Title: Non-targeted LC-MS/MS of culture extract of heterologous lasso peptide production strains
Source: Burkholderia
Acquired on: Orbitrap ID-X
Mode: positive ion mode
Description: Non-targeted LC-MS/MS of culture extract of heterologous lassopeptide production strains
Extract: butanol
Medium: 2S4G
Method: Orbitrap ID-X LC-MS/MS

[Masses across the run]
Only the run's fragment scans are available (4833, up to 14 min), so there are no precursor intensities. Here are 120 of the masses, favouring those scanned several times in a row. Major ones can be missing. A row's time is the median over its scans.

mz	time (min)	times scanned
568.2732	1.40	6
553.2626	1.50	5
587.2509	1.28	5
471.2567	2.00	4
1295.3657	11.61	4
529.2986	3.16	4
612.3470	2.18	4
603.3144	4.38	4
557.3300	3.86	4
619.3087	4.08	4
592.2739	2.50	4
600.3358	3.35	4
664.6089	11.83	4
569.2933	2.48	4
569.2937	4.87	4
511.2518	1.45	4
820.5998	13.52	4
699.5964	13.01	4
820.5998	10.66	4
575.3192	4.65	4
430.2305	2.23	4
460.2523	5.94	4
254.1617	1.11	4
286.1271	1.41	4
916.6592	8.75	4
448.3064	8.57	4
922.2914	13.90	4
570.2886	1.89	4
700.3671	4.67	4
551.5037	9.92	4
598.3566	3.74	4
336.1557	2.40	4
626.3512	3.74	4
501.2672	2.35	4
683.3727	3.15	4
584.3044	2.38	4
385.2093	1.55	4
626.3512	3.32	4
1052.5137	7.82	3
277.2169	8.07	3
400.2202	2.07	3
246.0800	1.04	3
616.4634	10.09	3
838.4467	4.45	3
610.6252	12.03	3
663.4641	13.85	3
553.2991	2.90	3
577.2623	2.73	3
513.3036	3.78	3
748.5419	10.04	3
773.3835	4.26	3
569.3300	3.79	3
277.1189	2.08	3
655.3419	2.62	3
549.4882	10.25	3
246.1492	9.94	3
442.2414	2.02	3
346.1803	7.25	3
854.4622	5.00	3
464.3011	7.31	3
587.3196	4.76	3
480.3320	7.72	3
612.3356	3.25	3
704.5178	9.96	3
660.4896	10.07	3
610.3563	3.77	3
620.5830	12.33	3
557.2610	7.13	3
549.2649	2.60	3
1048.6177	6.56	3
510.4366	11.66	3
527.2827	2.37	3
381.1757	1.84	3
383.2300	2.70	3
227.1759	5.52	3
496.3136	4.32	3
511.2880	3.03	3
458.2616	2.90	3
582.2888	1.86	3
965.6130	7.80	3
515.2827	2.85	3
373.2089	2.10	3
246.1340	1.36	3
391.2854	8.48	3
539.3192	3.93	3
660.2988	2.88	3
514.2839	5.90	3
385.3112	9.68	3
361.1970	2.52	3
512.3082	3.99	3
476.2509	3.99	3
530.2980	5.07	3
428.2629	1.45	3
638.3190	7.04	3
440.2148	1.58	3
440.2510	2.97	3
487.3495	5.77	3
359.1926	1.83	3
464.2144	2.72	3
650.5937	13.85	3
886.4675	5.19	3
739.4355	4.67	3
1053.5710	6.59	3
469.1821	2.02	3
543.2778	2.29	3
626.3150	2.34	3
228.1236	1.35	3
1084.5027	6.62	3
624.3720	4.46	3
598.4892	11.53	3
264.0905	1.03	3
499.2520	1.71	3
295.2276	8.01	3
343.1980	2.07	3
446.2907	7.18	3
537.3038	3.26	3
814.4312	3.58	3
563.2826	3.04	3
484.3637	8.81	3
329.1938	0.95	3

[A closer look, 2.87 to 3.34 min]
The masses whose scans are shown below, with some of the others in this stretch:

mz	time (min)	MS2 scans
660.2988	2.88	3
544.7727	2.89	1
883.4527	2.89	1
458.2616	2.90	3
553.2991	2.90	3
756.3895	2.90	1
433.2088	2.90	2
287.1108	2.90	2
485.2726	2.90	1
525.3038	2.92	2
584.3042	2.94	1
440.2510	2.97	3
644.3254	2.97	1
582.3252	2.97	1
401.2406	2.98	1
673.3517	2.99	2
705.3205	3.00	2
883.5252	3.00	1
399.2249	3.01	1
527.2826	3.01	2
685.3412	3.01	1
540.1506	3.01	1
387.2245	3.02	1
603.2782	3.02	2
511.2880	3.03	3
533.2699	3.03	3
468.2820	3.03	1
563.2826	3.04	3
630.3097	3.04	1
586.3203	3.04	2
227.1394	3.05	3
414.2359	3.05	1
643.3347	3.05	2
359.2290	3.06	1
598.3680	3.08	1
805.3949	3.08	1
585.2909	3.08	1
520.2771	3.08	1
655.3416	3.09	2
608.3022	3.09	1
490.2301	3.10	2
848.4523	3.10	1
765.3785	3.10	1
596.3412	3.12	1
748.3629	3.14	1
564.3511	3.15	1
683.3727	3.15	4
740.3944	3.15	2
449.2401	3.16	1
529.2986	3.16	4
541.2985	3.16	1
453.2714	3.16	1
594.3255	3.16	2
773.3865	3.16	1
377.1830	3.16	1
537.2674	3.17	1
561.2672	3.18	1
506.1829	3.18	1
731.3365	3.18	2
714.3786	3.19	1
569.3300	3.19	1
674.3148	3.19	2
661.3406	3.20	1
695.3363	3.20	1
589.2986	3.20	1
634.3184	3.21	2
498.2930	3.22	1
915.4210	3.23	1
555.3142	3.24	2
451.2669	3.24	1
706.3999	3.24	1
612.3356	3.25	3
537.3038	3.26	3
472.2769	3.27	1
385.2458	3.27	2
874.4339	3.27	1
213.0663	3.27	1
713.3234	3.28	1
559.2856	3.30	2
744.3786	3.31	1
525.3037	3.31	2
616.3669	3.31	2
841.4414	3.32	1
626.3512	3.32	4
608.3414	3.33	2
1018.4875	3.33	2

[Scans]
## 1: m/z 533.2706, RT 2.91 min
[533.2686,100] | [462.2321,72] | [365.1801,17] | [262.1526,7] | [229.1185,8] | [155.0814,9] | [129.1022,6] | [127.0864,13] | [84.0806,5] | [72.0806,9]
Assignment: Likely formula C23H38N6O7 ([M+Na]+, ion C23H38N6NaO7+). A better scan would help confirm this. (p = 0.80).
Peak assignments:
- 72.0806 = C4H10N+
- 84.0806 = C5H10N+
- 127.0864 = C6H11N2O+
- 129.1022 = C6H13N2O+
- 155.0814 = C7H11N2O2+
- 229.1185 = C10H17N2O4+
- 262.1526 = C12H21N3NaO2+
- 365.1801 = C15H26N4NaO5+
- 462.2321 = C20H33N5NaO6+ (loss of C3H5NO)
- 533.2686 = C23H38N6NaO7+ precursor

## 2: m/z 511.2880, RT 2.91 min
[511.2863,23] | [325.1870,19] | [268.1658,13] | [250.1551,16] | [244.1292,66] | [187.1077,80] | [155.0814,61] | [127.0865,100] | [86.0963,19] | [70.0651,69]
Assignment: Appears at about the same time as scan 1, and the two masses fit one molecule, C23H38N6O7, as [M+Na]+ there and [M+H]+ here. The ion is then C23H39N6O7+.
Peak assignments:
- 70.0651 = C4H8N+
- 86.0963 = C5H12N+
- 127.0865 = C6H11N2O+
- 155.0814 = C7H11N2O2+
- 187.1077 = C8H15N2O3+
- 244.1292 = C10H18N3O4+
- 250.1551 = C13H20N3O2+
- 268.1658 = C13H22N3O3+
- 325.1870 = C15H25N4O4+
- 511.2863 = C23H39N6O7+ precursor
Chance of each structure for C23H38N6O7 [M+H]+:
- CC(C)CC(NC(=O)C1CCCN1C(=O)CN)C(=O)NCC(=O)N1CCCC1C(=O)NC(C)C(=O)O (in silico) (0.10)
- not listed (0.90)

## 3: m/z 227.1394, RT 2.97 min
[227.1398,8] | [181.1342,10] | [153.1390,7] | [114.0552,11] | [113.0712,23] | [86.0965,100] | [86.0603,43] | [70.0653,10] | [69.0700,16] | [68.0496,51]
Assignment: The ion is C11H19N2O3+. (p = 1.00). Class: Carboxylic acids and derivatives.
Peak assignments:
- 68.0496 = C4H6N+
- 69.0700 = C5H9+
- 70.0653 = C4H8N+
- 86.0603 = C4H8NO+
- 86.0965 = C5H12N+
- 113.0712 = C5H9N2O+
- 114.0552 = C5H8NO2+
- 153.1390 = C9H17N2+ (loss of C2H2O3)
- 181.1342 = C10H17N2O+ (loss of CH2O2)
- 227.1398 = C11H19N2O3+ precursor

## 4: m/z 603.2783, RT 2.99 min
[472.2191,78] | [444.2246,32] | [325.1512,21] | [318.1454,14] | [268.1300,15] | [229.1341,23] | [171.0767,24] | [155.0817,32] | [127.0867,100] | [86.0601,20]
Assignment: Likely formula C28H38N6O9 ([M+H]+, ion C28H39N6O9+). (p = 0.99).
Peak assignments:
- 86.0601 = C4H8NO+
- 127.0867 = C6H11N2O+
- 155.0817 = C7H11N2O2+
- 171.0767 = C7H11N2O3+
- 229.1341 = C14H17N2O+
- 268.1300 = C12H18N3O4+
- 318.1454 = C16H20N3O4+
- 325.1512 = C14H21N4O5+
- 472.2191 = C23H30N5O6+
Chance of each structure for C28H38N6O9 [M+H]+:
- NCC(=O)N1CCCC1C(=O)N1CC(O)CC1C(=O)NCC(=O)NC(Cc1ccccc1)C(=O)N1CC(O)CC1C(=O)O (in silico) (0.17)
- NCC(=O)N1CCCC1C(=O)NC(Cc1ccc(O)cc1)C(=O)NCC(=O)N1CCCC1C(=O)N1CC(O)CC1C(=O)O (0.03)
- not listed (0.80)

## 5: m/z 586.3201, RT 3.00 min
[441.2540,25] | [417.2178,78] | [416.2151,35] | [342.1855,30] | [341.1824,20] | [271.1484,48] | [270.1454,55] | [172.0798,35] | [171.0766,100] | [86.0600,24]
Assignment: Likely formula C25H43N7O9 ([M+H]+, ion C25H44N7O9+). (p = 0.74).
Peak assignments:
- 86.0600 = C4H8NO+
- 171.0766 = C7H11N2O3+
- 341.1824 = C15H25N4O5+
- 416.2151 = C17H30N5O7+

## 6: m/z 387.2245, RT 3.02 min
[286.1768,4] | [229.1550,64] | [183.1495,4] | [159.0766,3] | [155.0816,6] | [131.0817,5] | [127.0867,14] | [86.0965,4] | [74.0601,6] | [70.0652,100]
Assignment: Likely formula C17H30N4O6 ([M+H]+, ion C17H31N4O6+). (p = 1.00). Class: Polypeptides.
Peak assignments:
- 70.0652 = C4H8N+
- 74.0601 = C3H8NO+
- 86.0965 = C5H12N+
- 127.0867 = C6H11N2O+
- 131.0817 = C5H11N2O2+
- 155.0816 = C7H11N2O2+
- 229.1550 = C11H21N2O3+
Chance of each structure for C17H30N4O6 [M+H]+:
- CCC(C)C(NC(=O)C1CCCN1C(=O)CNC(=O)C(N)C(C)O)C(=O)O (in silico) (0.08)
- CC(C)CC(NC(=O)C1CCCN1C(=O)CNC(=O)C(N)C(C)O)C(=O)O (in silico) (0.05)
- not listed (0.87)

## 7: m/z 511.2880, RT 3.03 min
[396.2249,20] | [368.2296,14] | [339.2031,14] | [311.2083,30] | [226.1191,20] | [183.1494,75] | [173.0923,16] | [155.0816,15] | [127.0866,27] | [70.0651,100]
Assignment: Elutes with scan 1, and together they fit one molecule, C23H38N6O7, as [M+Na]+ there and [M+H]+ here. The ion is then C23H39N6O7+.
Peak assignments:
- 70.0651 = C4H8N+
- 127.0866 = C6H11N2O+
- 155.0816 = C7H11N2O2+
- 173.0923 = C7H13N2O3+
- 183.1494 = C10H19N2O+
- 226.1191 = C10H16N3O3+
- 311.2083 = C15H27N4O3+
- 339.2031 = C16H27N4O4+
- 368.2296 = C17H30N5O4+
- 396.2249 = C18H30N5O5+

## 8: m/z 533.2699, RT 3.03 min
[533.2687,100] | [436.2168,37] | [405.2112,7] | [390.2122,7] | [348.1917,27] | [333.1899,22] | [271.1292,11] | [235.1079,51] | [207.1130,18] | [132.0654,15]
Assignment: Likely formula C23H38N6O7 ([M+Na]+, ion C23H38N6NaO7+). (p = 1.00). Class: Polypeptides.
Peak assignments:
- 132.0654 = C5H10NO3+
- 207.1130 = C11H15N2O2+
- 235.1079 = C12H15N2O3+
- 271.1292 = C12H19N2O5+
- 348.1917 = C18H26N3O4+
- 405.2112 = C18H30N4NaO5+
- 436.2168 = C18H31N5NaO6+ (loss of C5H7NO)
- 533.2687 = C23H38N6NaO7+ precursor

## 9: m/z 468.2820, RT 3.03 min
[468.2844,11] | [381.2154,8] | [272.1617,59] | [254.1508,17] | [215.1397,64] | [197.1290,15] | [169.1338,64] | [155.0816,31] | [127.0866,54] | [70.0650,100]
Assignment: Likely formula C22H37N5O6 ([M+H]+, ion C22H38N5O6+). (p = 0.95). Class: Polypeptides.
Peak assignments:
- 70.0650 = C4H8N+
- 127.0866 = C6H11N2O+
- 155.0816 = C7H11N2O2+
- 169.1338 = C9H17N2O+
- 197.1290 = C10H17N2O2+
- 215.1397 = C10H19N2O3+
- 254.1508 = C12H20N3O3+
- 468.2844 = C22H38N5O6+ precursor
Chance of each structure for C22H37N5O6 [M+H]+:
- CC(C)C(NC(=O)C1CCCN1C(=O)CNC(=O)C(NC(=O)C1CCCN1)C(C)C)C(=O)O (in silico) (0.22)
- not listed (0.78)

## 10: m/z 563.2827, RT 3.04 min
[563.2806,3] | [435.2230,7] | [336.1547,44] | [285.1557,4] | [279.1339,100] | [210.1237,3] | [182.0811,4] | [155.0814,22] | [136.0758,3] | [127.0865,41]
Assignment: Likely formula C26H38N6O8 ([M+H]+, ion C26H39N6O8+). (p = 0.99). Class: Polypeptides.
Peak assignments:
- 127.0865 = C6H11N2O+
- 155.0814 = C7H11N2O2+
- 279.1339 = C14H19N2O4+
- 336.1547 = C16H22N3O5+
- 435.2230 = C21H31N4O6+
- 563.2806 = C26H39N6O8+ precursor

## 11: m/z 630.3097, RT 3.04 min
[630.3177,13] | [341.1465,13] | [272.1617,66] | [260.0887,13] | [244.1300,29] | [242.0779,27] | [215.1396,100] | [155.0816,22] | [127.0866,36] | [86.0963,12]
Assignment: Likely formula C26H43N7O11 ([M+H]+, ion C26H44N7O11+). (p = 0.94). Class: Polypeptides.
Peak assignments:
- 86.0963 = C5H12N+
- 127.0866 = C6H11N2O+
- 155.0816 = C7H11N2O2+
- 215.1396 = C10H19N2O3+
- 341.1465 = C14H21N4O6+

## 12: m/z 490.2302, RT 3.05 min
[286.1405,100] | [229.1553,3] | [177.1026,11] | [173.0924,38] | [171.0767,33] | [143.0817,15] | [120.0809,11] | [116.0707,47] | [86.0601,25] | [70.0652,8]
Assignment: Likely formula C23H31N5O7 ([M+H]+, ion C23H32N5O7+). (p = 0.94).
Peak assignments:
- 70.0652 = C4H8N+
- 86.0601 = C4H8NO+
- 116.0707 = C5H10NO2+
- 120.0809 = C8H10N+
- 143.0817 = C6H11N2O2+
- 171.0767 = C7H11N2O3+
- 173.0924 = C7H13N2O3+
- 177.1026 = C10H13N2O+
- 286.1405 = C12H20N3O5+
Chance of each structure for C23H31N5O7 [M+H]+:
- Gly-Phe-Hyp-Gly-Pro, NCC(=O)NC(Cc1ccccc1)C(=O)N1CC(O)CC1C(=O)NCC(=O)N1CCCC1C(=O)O (0.49)
- NCC(=O)N1CCCC1C(=O)N1CC(O)CC1C(=O)NCC(=O)NC(Cc1ccccc1)C(=O)O (in silico) (0.06)
- not listed (0.45)

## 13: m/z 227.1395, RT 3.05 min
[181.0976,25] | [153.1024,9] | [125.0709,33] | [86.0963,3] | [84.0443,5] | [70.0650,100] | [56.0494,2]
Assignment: The ion is C11H19N2O3+. (p = 1.00). Class: Carboxylic acids and derivatives.
Peak assignments:
- 70.0650 = C4H8N+
- 84.0443 = C4H6NO+
- 125.0709 = C6H9N2O+
- 153.1024 = C8H13N2O+ (loss of C3H6O2)
- 181.0976 = C9H13N2O2+ (loss of C2H6O)

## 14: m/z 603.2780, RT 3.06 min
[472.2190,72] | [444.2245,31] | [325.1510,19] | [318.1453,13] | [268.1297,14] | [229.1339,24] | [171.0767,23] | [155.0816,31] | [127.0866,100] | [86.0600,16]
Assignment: Likely formula C28H38N6O9 ([M+H]+, ion C28H39N6O9+). (p = 0.99).
Peak assignments:
- 86.0600 = C4H8NO+
- 127.0866 = C6H11N2O+
- 155.0816 = C7H11N2O2+
- 171.0767 = C7H11N2O3+
- 229.1339 = C14H17N2O+
- 268.1297 = C12H18N3O4+
- 318.1453 = C16H20N3O4+
- 325.1510 = C14H21N4O5+
- 472.2190 = C23H30N5O6+
Chance of each structure for C28H38N6O9 [M+H]+:
- NCC(=O)N1CCCC1C(=O)N1CC(O)CC1C(=O)NCC(=O)NC(Cc1ccccc1)C(=O)N1CC(O)CC1C(=O)O (in silico) (0.17)
- NCC(=O)N1CCCC1C(=O)NC(Cc1ccc(O)cc1)C(=O)NCC(=O)N1CCCC1C(=O)N1CC(O)CC1C(=O)O (0.03)
- not listed (0.80)

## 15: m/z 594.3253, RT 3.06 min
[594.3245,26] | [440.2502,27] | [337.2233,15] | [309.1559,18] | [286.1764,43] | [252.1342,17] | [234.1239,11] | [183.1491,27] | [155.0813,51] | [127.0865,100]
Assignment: Likely formula C27H43N7O8 ([M+H]+, ion C27H44N7O8+). (p = 0.98). Class: Polypeptides.
Peak assignments:
- 127.0865 = C6H11N2O+
- 155.0813 = C7H11N2O2+
- 183.1491 = C10H19N2O+
- 234.1239 = C12H16N3O2+
- 252.1342 = C12H18N3O3+
- 286.1764 = C13H24N3O4+
- 309.1559 = C14H21N4O4+
- 440.2502 = C20H34N5O6+
- 594.3245 = C27H44N7O8+ precursor
Chance of each structure for C27H43N7O8 [M+H]+:
- CC(C)CC(NC(=O)C1CCCN1C(=O)CNC(=O)C1CCCN1C(=O)C1CCCN1C(=O)CN)C(=O)NCC(=O)O (in silico) (0.13)
- not listed (0.87)

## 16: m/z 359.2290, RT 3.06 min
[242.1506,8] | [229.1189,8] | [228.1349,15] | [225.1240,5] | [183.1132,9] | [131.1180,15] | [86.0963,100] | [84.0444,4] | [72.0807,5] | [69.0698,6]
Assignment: Likely formula C16H30N4O5 ([M+H]+, ion C16H31N4O5+). (p = 0.99). Class: Carboxylic acids and derivatives.
Peak assignments:
- 69.0698 = C5H9+
- 72.0807 = C4H10N+
- 86.0963 = C5H12N+
- 131.1180 = C6H15N2O+
- 183.1132 = C9H15N2O2+
- 225.1240 = C11H17N2O3+
- 228.1349 = C10H18N3O3+
- 229.1189 = C10H17N2O4+
- 242.1506 = C11H20N3O3+
Chance of each structure for C16H30N4O5 [M+H]+:
- Ile-Gln-Val, CCC(C)C(N)C(=O)NC(CCC(N)=O)C(=O)NC(C(=O)O)C(C)C (0.19)
- Leu-Gln-Val, CC(C)CC(N)C(=O)NC(CCC(N)=O)C(=O)NC(C(=O)O)C(C)C (0.11)
- not listed (0.70)

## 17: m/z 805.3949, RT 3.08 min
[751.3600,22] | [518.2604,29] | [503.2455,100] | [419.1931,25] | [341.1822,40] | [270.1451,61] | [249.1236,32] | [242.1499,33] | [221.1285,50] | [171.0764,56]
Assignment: Low-mass fragments fit 171.0764 C7H11N2O3+. No formula scored well. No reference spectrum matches.

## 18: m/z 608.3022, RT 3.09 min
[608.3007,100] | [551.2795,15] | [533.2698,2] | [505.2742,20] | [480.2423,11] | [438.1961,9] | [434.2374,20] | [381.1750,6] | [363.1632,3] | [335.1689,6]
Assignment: Elutes with scan 5, and together they fit one molecule, C25H43N7O9, as [M+H]+ there and [M+Na]+ here. That would make the ion C25H43N7NaO9+.
Peak assignments:
- 381.1750 = C15H26N4NaO6+
- 505.2742 = C22H38N6NaO6+
- 533.2698 = C23H38N6NaO7+ (loss of C2H5NO2)
- 551.2795 = C23H40N6NaO8+ (loss of C2H3NO)
- 608.3007 = C25H43N7NaO9+ precursor

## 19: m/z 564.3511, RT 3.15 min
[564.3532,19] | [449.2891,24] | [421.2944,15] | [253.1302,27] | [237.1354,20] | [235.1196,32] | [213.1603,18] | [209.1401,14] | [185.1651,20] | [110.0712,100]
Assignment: Likely formula C27H45N7O6 ([M+H]+, ion C27H46N7O6+). (p = 1.00). Class: Polypeptides.
Peak assignments:
- 110.0712 = C5H8N3+
- 185.1651 = C10H21N2O+
- 209.1401 = C10H17N4O+
- 213.1603 = C11H21N2O2+
- 235.1196 = C11H15N4O2+
- 237.1354 = C11H17N4O2+
- 253.1302 = C11H17N4O3+
- 564.3532 = C27H46N7O6+ precursor

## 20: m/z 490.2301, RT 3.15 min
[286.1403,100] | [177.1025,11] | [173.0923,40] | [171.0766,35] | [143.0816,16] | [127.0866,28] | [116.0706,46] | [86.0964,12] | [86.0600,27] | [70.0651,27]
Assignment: Likely formula C23H31N5O7 ([M+H]+, ion C23H32N5O7+). (p = 0.97).
Peak assignments:
- 70.0651 = C4H8N+
- 86.0600 = C4H8NO+
- 86.0964 = C5H12N+
- 116.0706 = C5H10NO2+
- 127.0866 = C6H11N2O+
- 143.0816 = C6H11N2O2+
- 171.0766 = C7H11N2O3+
- 173.0923 = C7H13N2O3+
- 177.1025 = C10H13N2O+
- 286.1403 = C12H20N3O5+
Chance of each structure for C23H31N5O7 [M+H]+:
- Gly-Phe-Hyp-Gly-Pro, NCC(=O)NC(Cc1ccccc1)C(=O)N1CC(O)CC1C(=O)NCC(=O)N1CCCC1C(=O)O (0.49)
- NCC(=O)N1CCCC1C(=O)N1CC(O)CC1C(=O)NCC(=O)NC(Cc1ccccc1)C(=O)O (in silico) (0.06)
- not listed (0.45)

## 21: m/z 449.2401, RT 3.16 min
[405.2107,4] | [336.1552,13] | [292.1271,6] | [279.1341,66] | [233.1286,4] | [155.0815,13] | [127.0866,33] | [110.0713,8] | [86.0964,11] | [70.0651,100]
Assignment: Likely formula C22H32N4O6 ([M+H]+, ion C22H33N4O6+). (p = 0.94). Class: Polypeptides.
Peak assignments:
- 70.0651 = C4H8N+
- 86.0964 = C5H12N+
- 110.0713 = C5H8N3+
- 127.0866 = C6H11N2O+
- 155.0815 = C7H11N2O2+
- 279.1341 = C14H19N2O4+
- 336.1552 = C16H22N3O5+
Chance of each structure for C22H32N4O6 [M+H]+:
- CCC(C)C(NC(=O)CN)C(=O)N1CCCC1C(=O)NC(Cc1ccc(O)cc1)C(=O)O (in silico) (0.09)
- CC(C)CC(NC(=O)CN)C(=O)N1CCCC1C(=O)NC(Cc1ccc(O)cc1)C(=O)O (in silico) (0.03)
- not listed (0.88)

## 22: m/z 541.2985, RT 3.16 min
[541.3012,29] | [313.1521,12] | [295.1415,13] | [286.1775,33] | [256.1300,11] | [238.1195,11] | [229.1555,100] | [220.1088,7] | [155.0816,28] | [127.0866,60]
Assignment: Likely formula C24H40N6O8 ([M+H]+, ion C24H41N6O8+). (p = 0.99). Class: Polypeptides.
Peak assignments:
- 127.0866 = C6H11N2O+
- 155.0816 = C7H11N2O2+
- 220.1088 = C11H14N3O2+
- 229.1555 = C11H21N2O3+
- 238.1195 = C11H16N3O3+
- 256.1300 = C11H18N3O4+
- 295.1415 = C15H21NO5+•
- 541.3012 = C24H41N6O8+ precursor

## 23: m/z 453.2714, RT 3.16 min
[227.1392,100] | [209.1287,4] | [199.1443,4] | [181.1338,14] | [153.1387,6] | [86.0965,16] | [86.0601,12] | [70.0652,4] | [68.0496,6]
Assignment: The ion is C22H37N4O6+. (p = 1.00). Class: Carboxylic acids and derivatives.
Peak assignments:
- 68.0496 = C4H6N+
- 86.0601 = C4H8NO+
- 86.0965 = C5H12N+
- 153.1387 = C9H17N2+
- 181.1338 = C10H17N2O+
- 227.1392 = C11H19N2O3+

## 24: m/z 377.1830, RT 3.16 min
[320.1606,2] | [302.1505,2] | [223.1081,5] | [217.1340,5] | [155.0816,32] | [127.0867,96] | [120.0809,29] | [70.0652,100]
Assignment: Likely formula C18H24N4O5 ([M+H]+, ion C18H25N4O5+). (p = 0.99). Class: Polypeptides.
Peak assignments:
- 70.0652 = C4H8N+
- 120.0809 = C8H10N+
- 127.0867 = C6H11N2O+
- 155.0816 = C7H11N2O2+
- 217.1340 = C13H17N2O+
- 223.1081 = C11H15N2O3+
Chance of each structure for C18H24N4O5 [M+H]+:
- NCC(=O)N1CCCC1C(=O)NC(Cc1ccccc1)C(=O)NCC(=O)O (in silico) (0.20)
- not listed (0.80)

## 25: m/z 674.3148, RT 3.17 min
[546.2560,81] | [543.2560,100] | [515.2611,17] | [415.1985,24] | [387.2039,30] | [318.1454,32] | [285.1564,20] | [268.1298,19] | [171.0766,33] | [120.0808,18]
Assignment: Likely formula C31H43N7O10 ([M+H]+, ion C31H44N7O10+). (p = 0.96). Class: Polypeptides.
Peak assignments:
- 120.0808 = C8H10N+
- 171.0766 = C7H11N2O3+
- 285.1564 = C12H21N4O4+
- 387.2039 = C20H27N4O4+
- 415.1985 = C21H27N4O5+
- 543.2560 = C26H35N6O7+
- 546.2560 = C26H36N5O8+

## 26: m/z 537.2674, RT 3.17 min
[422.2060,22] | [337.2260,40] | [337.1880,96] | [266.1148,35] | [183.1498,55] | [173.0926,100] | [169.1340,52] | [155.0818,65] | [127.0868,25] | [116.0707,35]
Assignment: Likely formula C24H36N6O8 ([M+H]+, ion C24H37N6O8+). (p = 0.92). Class: Polypeptides.
Peak assignments:
- 116.0707 = C5H10NO2+
- 127.0868 = C6H11N2O+
- 155.0818 = C7H11N2O2+
- 169.1340 = C9H17N2O+
- 173.0926 = C7H13N2O3+
- 183.1498 = C10H19N2O+
- 266.1148 = C14H18O5+•
- 337.1880 = C16H25N4O4+
Chance of each structure for C24H36N6O8 [M+H]+:
- CC(C)C(NC(=O)C1CCCN1C(=O)CNC(=O)C1CCC(=O)N1)C(=O)NCC(=O)N1CCCC1C(=O)O (in silico) (0.15)
- not listed (0.85)

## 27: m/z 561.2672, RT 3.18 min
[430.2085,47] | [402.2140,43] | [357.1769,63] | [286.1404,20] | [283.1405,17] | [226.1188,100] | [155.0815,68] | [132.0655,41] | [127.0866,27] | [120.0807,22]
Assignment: Likely formula C26H36N6O8 ([M+H]+, ion C26H37N6O8+). (p = 0.98). Class: Polypeptides.
Peak assignments:
- 120.0807 = C8H10N+
- 127.0866 = C6H11N2O+
- 132.0655 = C5H10NO3+
- 155.0815 = C7H11N2O2+
- 226.1188 = C10H16N3O3+
- 283.1405 = C12H19N4O4+
- 286.1404 = C12H20N3O5+
- 357.1769 = C15H25N4O6+
- 430.2085 = C21H28N5O5+

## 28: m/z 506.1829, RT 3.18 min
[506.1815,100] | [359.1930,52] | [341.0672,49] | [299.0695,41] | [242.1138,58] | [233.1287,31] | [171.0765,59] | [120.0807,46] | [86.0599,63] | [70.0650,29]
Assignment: Low-mass fragments fit 171.0765 C7H11N2O3+, 120.0807 C8H10N+, 86.0599 C4H8NO+, 70.0650 C4H8N+. No formula scored well. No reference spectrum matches.

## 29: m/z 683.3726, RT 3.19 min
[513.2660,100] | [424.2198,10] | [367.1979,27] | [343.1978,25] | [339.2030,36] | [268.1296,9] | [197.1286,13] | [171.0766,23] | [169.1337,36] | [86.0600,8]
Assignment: Ion formula probably C30H51N8O10+. (p = 0.63).
Peak assignments:
- 86.0600 = C4H8NO+
- 169.1337 = C9H17N2O+
- 171.0766 = C7H11N2O3+
- 197.1286 = C10H17N2O2+
- 424.2198 = C19H30N5O6+
- 513.2660 = C22H37N6O8+

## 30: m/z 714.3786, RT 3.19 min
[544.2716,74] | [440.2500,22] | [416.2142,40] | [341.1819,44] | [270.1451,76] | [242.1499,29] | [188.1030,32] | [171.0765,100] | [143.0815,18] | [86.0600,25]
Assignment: Likely formula C30H51N9O11 ([M+H]+, ion C30H52N9O11+). (p = 0.93).
Peak assignments:
- 86.0600 = C4H8NO+
- 143.0815 = C6H11N2O2+
- 171.0765 = C7H11N2O3+
- 188.1030 = C7H14N3O3+
- 242.1499 = C11H20N3O3+
- 270.1451 = C12H20N3O4+
- 544.2716 = C22H38N7O9+

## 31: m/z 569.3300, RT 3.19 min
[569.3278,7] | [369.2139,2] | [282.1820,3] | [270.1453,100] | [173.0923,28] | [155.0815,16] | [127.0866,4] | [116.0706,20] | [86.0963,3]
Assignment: Ion formula probably C26H45N6O8+. (p = 0.86). Class: Polypeptides.
Peak assignments:
- 116.0706 = C5H10NO2+
- 127.0866 = C6H11N2O+
- 155.0815 = C7H11N2O2+
- 173.0923 = C7H13N2O3+
- 270.1453 = C12H20N3O4+
- 569.3278 = C26H45N6O8+ precursor

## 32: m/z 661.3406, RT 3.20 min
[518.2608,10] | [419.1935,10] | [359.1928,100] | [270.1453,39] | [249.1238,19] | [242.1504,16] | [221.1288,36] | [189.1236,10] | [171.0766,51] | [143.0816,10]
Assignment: Low-mass fragments fit 171.0766 C7H11N2O3+, 143.0816 C6H11N2O2+. Tentative formulas, best first: C28H49N6O12+ 0.13. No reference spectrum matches.

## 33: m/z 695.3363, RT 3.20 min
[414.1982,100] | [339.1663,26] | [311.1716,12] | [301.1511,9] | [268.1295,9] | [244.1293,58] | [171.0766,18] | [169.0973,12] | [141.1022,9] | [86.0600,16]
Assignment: Likely formula C30H46N8O11 ([M+H]+, ion C30H47N8O11+). (p = 0.87). Class: Polypeptides.
Peak assignments:
- 86.0600 = C4H8NO+
- 141.1022 = C7H13N2O+
- 169.0973 = C8H13N2O2+
- 171.0766 = C7H11N2O3+
- 244.1293 = C10H18N3O4+
- 268.1295 = C12H18N3O4+

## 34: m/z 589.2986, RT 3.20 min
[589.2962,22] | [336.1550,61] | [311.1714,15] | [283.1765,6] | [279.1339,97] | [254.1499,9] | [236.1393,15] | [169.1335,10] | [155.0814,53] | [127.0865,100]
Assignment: Likely formula C28H40N6O8 ([M+H]+, ion C28H41N6O8+). (p = 0.99).
Peak assignments:
- 127.0865 = C6H11N2O+
- 155.0814 = C7H11N2O2+
- 169.1335 = C9H17N2O+
- 236.1393 = C12H18N3O2+
- 254.1499 = C12H20N3O3+
- 279.1339 = C14H19N2O4+
- 283.1765 = C13H23N4O3+
- 336.1550 = C16H22N3O5+
- 589.2962 = C28H41N6O8+ precursor

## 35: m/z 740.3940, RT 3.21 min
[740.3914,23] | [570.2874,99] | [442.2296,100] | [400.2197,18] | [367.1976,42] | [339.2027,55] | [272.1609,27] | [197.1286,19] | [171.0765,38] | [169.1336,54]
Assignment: Low-mass fragments fit 171.0765 C7H11N2O3+, 169.1336 C9H17N2O+. No formula scored well. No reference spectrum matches.

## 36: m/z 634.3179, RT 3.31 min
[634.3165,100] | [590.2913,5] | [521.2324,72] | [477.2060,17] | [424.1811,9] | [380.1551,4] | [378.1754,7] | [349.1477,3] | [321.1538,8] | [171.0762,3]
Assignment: Ion formula probably C27H45N7NaO9+. (p = 0.56).
Peak assignments:
- 171.0762 = C7H11N2O3+
- 424.1811 = C16H27N5NaO7+
- 477.2060 = C19H30N6NaO7+
- 521.2324 = C21H34N6NaO8+
- 634.3165 = C27H45N7NaO9+ precursor

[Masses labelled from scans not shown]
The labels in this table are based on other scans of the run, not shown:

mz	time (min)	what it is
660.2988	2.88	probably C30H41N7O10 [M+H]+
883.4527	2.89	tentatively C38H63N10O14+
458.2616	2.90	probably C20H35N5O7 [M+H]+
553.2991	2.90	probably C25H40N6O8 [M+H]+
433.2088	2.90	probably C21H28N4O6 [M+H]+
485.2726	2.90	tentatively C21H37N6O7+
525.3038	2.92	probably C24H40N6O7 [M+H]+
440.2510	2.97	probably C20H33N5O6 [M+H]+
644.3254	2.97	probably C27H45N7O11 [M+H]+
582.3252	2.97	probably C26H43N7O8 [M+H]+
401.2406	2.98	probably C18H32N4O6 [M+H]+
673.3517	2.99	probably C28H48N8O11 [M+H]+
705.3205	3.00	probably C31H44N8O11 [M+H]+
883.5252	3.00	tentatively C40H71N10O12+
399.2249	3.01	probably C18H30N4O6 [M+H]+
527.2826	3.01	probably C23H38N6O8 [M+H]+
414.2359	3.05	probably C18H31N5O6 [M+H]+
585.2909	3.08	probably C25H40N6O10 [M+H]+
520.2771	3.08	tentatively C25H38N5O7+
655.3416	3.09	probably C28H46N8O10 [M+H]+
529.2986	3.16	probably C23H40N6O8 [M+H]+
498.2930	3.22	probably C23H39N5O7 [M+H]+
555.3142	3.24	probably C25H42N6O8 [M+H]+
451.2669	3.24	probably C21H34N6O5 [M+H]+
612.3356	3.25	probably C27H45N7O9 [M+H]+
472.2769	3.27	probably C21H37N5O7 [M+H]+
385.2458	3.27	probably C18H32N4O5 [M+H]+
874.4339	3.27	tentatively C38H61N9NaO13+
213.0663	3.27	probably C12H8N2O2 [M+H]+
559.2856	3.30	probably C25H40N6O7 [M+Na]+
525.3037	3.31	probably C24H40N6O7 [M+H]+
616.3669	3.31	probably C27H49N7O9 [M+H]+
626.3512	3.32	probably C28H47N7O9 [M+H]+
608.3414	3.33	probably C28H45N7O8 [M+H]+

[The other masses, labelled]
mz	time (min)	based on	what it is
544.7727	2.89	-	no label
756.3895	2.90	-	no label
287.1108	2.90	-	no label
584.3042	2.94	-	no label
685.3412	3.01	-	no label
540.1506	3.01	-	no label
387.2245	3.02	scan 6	probably C17H30N4O6 [M+H]+
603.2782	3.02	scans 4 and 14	probably C28H38N6O9 [M+H]+
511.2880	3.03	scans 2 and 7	probably C23H38N6O7 [M+H]+
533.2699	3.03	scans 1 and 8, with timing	probably [M+Na]+ of the molecule that gives 511.2880 (C23H38N6O7)
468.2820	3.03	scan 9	probably C22H37N5O6 [M+H]+
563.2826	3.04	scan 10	probably C26H38N6O8 [M+H]+
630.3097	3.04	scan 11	probably C26H43N7O11 [M+H]+
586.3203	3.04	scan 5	probably C25H43N7O9 [M+H]+
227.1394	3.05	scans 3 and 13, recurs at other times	C11H19N2O3+ (perhaps background, or a peak's tail)
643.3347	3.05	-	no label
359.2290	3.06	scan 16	probably C16H30N4O5 [M+H]+
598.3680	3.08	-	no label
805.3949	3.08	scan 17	no label
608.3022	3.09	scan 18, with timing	probably [M+Na]+ of the molecule that gives 586.3203 (C25H43N7O9)
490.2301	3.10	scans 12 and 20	probably C23H31N5O7 [M+H]+
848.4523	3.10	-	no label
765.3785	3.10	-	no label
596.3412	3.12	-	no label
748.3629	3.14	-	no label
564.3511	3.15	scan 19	probably C27H45N7O6 [M+H]+
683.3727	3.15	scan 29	tentatively C30H51N8O10+
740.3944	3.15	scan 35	no label
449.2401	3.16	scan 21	probably C22H32N4O6 [M+H]+
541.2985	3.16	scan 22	probably C24H40N6O8 [M+H]+
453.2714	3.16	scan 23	C22H37N4O6+
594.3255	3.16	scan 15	probably C27H43N7O8 [M+H]+
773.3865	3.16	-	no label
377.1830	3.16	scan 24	probably C18H24N4O5 [M+H]+
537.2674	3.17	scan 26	probably C24H36N6O8 [M+H]+
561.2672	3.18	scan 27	probably C26H36N6O8 [M+H]+
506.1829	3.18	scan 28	no label
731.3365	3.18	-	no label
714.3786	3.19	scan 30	probably C30H51N9O11 [M+H]+
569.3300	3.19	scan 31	tentatively C26H45N6O8+
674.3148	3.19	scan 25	probably C31H43N7O10 [M+H]+
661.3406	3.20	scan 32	no label
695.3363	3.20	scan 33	probably C30H46N8O11 [M+H]+
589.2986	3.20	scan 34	probably C28H40N6O8 [M+H]+
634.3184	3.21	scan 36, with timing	probably [M+Na]+ of the molecule that gives 612.3356 (C27H45N7O9)
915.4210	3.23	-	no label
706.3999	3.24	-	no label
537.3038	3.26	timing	probably [M+H]+ of the molecule that gives 559.2856 (C25H40N6O7)
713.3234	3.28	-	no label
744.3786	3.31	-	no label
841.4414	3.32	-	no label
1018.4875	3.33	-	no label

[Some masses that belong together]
- At 3.03 min, 2 masses probably come from one molecule, C23H38N6O7: 511.2880 [M+H]+ and 533.2699 [M+Na]+.
- At 3.04 min, 2 masses probably come from one molecule, C25H43N7O9: 586.3203 [M+H]+ and 608.3022 [M+Na]+.
- At 3.25 min, 2 masses probably come from one molecule, C27H45N7O9: 612.3356 [M+H]+ and 634.3184 [M+Na]+.
- At 3.30 min, 2 masses probably come from one molecule, C25H40N6O7: 559.2856 [M+Na]+ and 537.3038 [M+H]+.